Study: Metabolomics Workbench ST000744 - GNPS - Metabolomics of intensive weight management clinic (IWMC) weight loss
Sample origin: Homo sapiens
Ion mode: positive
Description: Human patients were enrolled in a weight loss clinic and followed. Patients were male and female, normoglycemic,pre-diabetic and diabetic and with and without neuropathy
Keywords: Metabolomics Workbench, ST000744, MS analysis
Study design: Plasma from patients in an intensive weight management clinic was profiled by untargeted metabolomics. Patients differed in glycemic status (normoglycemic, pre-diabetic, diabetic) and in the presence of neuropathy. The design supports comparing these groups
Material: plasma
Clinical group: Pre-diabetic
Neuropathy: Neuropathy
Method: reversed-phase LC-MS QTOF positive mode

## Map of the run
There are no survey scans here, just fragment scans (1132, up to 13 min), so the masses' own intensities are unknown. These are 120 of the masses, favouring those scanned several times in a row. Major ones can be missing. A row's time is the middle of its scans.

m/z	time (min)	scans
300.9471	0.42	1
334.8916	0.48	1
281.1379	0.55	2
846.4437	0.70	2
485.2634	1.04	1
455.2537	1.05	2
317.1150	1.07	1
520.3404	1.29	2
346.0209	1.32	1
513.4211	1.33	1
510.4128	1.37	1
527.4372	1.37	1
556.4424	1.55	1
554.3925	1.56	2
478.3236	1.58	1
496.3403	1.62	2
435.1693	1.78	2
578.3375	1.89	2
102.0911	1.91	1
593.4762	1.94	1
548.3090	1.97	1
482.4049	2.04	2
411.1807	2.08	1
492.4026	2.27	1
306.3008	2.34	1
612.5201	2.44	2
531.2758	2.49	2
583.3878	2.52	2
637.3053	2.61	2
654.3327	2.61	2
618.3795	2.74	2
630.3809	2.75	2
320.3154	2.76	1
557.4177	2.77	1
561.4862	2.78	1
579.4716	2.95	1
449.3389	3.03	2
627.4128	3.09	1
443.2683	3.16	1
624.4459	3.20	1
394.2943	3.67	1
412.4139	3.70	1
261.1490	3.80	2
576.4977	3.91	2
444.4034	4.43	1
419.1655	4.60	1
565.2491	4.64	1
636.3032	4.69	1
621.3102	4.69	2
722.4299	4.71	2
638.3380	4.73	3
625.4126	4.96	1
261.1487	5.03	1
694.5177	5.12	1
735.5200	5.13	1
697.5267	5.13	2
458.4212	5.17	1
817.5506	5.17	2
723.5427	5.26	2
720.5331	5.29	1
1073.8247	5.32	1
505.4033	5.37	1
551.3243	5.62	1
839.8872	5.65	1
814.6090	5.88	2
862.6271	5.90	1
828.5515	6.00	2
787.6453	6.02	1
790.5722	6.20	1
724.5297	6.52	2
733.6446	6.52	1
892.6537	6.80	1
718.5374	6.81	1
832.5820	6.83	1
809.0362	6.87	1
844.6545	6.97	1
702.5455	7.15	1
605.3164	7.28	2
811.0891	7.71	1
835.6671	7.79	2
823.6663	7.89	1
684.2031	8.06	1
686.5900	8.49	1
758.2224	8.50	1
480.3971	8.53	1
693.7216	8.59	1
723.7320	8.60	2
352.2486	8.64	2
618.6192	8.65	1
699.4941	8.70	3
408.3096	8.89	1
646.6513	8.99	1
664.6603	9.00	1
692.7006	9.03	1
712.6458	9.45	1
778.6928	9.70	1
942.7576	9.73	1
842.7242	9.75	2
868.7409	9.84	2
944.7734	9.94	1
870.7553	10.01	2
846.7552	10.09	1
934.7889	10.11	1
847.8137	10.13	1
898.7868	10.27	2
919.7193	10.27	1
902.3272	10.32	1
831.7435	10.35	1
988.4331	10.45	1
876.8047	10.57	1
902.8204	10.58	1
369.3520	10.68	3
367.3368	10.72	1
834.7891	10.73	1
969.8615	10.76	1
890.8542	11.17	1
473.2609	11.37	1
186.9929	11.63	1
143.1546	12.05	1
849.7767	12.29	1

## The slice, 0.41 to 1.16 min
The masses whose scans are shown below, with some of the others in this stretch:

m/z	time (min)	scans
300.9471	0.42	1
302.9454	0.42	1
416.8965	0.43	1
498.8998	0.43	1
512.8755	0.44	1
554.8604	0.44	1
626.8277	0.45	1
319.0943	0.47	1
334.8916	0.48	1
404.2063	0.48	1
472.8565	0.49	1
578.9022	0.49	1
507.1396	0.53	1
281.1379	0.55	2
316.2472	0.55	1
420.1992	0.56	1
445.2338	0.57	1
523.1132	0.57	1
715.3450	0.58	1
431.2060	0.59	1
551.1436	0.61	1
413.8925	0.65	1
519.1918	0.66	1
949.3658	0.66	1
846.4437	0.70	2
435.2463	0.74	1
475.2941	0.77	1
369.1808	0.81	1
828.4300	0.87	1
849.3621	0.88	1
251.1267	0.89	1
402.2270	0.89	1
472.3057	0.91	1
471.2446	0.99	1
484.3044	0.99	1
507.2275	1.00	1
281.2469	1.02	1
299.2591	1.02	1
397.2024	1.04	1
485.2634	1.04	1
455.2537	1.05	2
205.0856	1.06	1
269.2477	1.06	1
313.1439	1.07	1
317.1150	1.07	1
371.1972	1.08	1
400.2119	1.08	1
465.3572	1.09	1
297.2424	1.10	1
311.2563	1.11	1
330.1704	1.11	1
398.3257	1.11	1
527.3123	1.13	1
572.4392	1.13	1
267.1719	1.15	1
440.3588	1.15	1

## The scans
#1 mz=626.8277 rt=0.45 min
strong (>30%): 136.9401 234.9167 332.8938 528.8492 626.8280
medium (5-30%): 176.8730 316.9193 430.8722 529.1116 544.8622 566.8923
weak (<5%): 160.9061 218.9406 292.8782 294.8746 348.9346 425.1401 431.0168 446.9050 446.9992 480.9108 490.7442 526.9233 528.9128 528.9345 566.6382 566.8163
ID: Likely inorganic or metal-containing ion.

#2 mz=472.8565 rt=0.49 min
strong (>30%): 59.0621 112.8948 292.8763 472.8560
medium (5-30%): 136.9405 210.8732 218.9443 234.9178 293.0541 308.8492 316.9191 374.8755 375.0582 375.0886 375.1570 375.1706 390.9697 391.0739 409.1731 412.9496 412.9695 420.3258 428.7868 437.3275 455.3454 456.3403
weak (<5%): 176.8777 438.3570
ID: Likely inorganic or metal-containing ion. A better scan would help confirm this.

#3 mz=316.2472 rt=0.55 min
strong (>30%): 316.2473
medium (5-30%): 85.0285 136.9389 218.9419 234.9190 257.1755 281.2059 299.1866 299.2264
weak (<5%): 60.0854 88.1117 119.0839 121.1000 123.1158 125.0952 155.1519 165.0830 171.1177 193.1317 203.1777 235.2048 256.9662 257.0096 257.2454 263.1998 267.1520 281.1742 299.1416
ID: Ion formula probably C17H34NO4+.

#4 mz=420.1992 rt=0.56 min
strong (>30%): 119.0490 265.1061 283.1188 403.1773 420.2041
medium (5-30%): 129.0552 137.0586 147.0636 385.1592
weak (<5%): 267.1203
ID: Tentative formulas, best first: C22H30NO7+, score 0.13. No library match.

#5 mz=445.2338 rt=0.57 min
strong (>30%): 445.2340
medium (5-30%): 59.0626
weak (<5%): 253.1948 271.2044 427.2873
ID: The ion is C24H33N2O6+. Another ion of the same compound would help confirm this.

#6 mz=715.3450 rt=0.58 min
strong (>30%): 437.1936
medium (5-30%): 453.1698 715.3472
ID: No confident formula. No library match.

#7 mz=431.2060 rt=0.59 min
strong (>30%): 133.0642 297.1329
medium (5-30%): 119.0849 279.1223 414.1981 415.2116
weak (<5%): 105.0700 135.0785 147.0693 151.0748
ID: C24H31O7+; most likely C24H30O7 as [M+H]+. No structure assigned.
Assigned peaks: 297.1329 = C15H21O6+; 279.1223 = C15H19O5+; 133.0642 = C9H9O+; 119.0849 = C9H11+; 105.0700 = C8H9+

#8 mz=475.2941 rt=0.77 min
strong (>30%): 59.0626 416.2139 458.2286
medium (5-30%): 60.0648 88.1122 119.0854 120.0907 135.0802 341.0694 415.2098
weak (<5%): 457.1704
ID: Low-mass fragments fit 119.0854 C9H11+, 88.1122 C5H14N+. No confident formula. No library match.

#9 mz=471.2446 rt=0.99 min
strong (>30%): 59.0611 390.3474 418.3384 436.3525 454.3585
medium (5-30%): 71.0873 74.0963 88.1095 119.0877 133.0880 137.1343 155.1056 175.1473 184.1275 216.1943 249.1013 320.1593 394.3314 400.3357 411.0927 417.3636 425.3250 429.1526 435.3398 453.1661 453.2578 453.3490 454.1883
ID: Low-mass fragments fit 74.0963 C4H12N+, 59.0611 C2H7N2+. No confident formula. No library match.

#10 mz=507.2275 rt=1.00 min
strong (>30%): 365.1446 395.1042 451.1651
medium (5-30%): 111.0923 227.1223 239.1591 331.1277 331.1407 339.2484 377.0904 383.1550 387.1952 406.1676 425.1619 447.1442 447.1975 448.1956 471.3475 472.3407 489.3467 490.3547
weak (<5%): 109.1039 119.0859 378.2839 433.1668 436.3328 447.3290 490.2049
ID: Precursor loses C4H8 to 451.1651. Low-mass fragments fit 111.0923 C6H11N2+. No confident formula. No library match.

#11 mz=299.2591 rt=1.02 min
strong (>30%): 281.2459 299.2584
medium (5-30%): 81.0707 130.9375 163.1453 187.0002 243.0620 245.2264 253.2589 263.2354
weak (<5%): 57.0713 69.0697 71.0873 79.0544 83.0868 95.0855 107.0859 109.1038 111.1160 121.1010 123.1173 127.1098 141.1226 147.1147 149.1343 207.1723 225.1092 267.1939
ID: C18H35O3+; most likely C18H34O3 as [M+H]+. No structure assigned. Likely class: Fatty Acyls.
Ranked candidates for C18H34O3 [M+H]+: 16% 10-Oxooctadecanoic acid, CCCCCCCCC(=O)CCCCCCCCC(=O)O; 7% FA 18:1+1O, CCCCCCCCC1OC1CCCCCCCC(=O)O; 4% 9-Oxooctadecanoic acid, CCCCCCCCCC(=O)CCCCCCCC(=O)O; 4% 8-oxo-octadecanoic acid, CCCCCCCCCCC(=O)CCCCCCC(=O)O; 69% other
Assigned peaks: 299.2584 = C18H35O3+ (precursor); 281.2459 = C18H33O2+ loss of H2O; 263.2354 = C18H31O+ loss of 2 H2O; 245.2264 = C18H29+ loss of 3 H2O; 95.0855 = C7H11+; 81.0707 = C6H9+; 69.0697 = C5H9+

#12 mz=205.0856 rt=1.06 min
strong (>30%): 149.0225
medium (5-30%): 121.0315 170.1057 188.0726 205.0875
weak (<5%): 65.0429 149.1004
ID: [M+H-H2O]+ of C12H14O4, probably Monobutyl phthalate, CCCCOC(=O)c1ccccc1C(=O)O. Likely class: Benzene and substituted derivatives. A better scan would help confirm this.
Ranked candidates for C12H14O4 [M+H-H2O]+: 74% Monobutyl phthalate, CCCCOC(=O)c1ccccc1C(=O)O; 26% other
Assigned peaks: 205.0875 = C12H13O3+ (precursor); 149.0225 = C8H5O3+ (piece *C(=O)c1ccccc1C(=O)O)

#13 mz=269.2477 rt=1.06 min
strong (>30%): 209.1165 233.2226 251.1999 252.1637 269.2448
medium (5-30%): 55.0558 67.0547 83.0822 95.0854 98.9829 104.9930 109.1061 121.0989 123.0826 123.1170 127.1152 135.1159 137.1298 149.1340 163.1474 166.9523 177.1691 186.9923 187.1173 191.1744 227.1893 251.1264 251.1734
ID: Ion formula probably C17H33O2+.

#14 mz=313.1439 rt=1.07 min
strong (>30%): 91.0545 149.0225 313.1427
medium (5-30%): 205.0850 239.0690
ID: The ion is C19H21O4+. Likely class: Benzene and substituted derivatives.
Assigned peaks: 313.1427 = C19H21O4+ (precursor); 239.0690 = C15H11O3+ loss of C4H10O; 205.0850 = C12H13O3+; 149.0225 = C8H5O3+; 91.0545 = C7H7+

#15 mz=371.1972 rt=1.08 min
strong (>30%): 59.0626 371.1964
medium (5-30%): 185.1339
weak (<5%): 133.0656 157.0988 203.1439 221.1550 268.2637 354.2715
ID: The ion is C21H27N2O4+. Another ion of the same compound would help confirm this.

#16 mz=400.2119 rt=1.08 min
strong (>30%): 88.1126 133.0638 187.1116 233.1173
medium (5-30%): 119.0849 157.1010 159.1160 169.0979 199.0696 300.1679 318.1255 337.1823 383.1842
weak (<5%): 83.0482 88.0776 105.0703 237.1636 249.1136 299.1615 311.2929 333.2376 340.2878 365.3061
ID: The ion is C23H30NO5+.
Assigned peaks: 383.1842 = C23H27O5+ loss of NH3; 233.1173 = C14H17O3+; 187.1116 = C13H15O+; 159.1160 = C12H15+; 157.1010 = C12H13+; 133.0638 = C9H9O+; 119.0849 = C9H11+; 83.0482 = C5H7O+

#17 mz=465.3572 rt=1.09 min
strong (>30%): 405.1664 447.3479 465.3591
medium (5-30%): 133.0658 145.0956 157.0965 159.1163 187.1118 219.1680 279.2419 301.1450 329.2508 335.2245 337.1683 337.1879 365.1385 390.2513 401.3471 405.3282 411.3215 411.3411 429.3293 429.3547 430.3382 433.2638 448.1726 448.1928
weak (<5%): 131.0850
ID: The ion is C28H49O5+.

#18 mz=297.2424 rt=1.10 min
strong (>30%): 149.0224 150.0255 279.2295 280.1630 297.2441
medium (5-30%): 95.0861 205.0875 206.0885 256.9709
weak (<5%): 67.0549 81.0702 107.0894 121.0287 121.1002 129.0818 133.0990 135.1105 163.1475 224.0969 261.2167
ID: Precursor loses H2O to 279.2295. Low-mass fragments fit 95.0861 C7H11+. No confident formula. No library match.

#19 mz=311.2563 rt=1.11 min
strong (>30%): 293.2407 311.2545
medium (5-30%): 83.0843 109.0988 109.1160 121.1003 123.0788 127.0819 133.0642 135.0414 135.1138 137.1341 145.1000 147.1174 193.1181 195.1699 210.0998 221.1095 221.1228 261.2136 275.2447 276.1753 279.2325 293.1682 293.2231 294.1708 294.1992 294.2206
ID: Low-mass fragments fit 83.0843 C6H11+. No confident formula. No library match.

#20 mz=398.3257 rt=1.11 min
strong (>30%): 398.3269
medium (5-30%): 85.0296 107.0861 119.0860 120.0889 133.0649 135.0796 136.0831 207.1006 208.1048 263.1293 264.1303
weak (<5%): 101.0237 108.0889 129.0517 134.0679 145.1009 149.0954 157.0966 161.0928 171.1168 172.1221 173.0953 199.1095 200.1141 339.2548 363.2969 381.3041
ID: Ion formula probably C23H44NO4+.

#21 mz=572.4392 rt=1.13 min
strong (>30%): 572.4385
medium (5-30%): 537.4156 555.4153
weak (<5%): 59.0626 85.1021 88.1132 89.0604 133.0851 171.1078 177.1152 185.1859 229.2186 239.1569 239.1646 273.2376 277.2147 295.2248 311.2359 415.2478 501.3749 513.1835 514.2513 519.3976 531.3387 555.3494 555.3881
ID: Ion formula probably C28H62NO10+. A better scan would help confirm this.

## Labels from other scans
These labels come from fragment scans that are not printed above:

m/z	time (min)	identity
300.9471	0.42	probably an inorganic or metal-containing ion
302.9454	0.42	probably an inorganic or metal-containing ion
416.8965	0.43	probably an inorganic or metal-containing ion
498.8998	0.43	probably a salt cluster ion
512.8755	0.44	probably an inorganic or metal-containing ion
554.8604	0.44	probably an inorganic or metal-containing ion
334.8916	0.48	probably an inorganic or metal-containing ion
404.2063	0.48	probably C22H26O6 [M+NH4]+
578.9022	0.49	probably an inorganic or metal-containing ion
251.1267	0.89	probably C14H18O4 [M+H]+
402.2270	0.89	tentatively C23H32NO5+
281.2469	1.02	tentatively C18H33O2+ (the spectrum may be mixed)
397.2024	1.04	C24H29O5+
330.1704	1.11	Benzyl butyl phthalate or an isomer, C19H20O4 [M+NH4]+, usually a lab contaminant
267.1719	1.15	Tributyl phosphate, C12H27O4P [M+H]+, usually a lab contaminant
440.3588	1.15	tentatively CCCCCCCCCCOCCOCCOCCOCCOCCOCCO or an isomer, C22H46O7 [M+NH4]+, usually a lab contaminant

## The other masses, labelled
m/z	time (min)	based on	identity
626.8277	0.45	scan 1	probably an inorganic or metal-containing ion
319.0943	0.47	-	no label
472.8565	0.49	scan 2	probably an inorganic or metal-containing ion
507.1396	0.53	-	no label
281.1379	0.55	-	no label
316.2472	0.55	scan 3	tentatively C17H34NO4+
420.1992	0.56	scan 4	no label
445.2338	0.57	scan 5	probably C24H33N2O6+
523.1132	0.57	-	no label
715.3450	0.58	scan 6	no label
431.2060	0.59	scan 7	probably C24H30O7 [M+H]+
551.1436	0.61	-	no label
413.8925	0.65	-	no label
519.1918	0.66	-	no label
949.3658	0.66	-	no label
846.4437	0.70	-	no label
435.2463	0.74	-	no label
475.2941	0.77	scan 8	no label
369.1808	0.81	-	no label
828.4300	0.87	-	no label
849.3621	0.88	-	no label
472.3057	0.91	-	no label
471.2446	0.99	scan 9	no label
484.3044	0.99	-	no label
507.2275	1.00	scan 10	no label
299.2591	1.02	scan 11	probably C18H34O3 [M+H]+
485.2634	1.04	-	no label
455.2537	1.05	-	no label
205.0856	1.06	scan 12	likely Monobutyl phthalate, C12H14O4 [M+H-H2O]+, usually a lab contaminant
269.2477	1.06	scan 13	tentatively C17H33O2+
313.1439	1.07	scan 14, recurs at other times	C19H21O4+ (perhaps background, or a peak's tail)
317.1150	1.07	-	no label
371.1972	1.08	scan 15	probably C21H27N2O4+
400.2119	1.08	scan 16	C23H30NO5+
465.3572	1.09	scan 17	probably C28H49O5+
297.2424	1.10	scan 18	no label
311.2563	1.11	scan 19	no label
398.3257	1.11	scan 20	tentatively C23H44NO4+
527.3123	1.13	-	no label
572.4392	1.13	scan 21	tentatively C28H62NO10+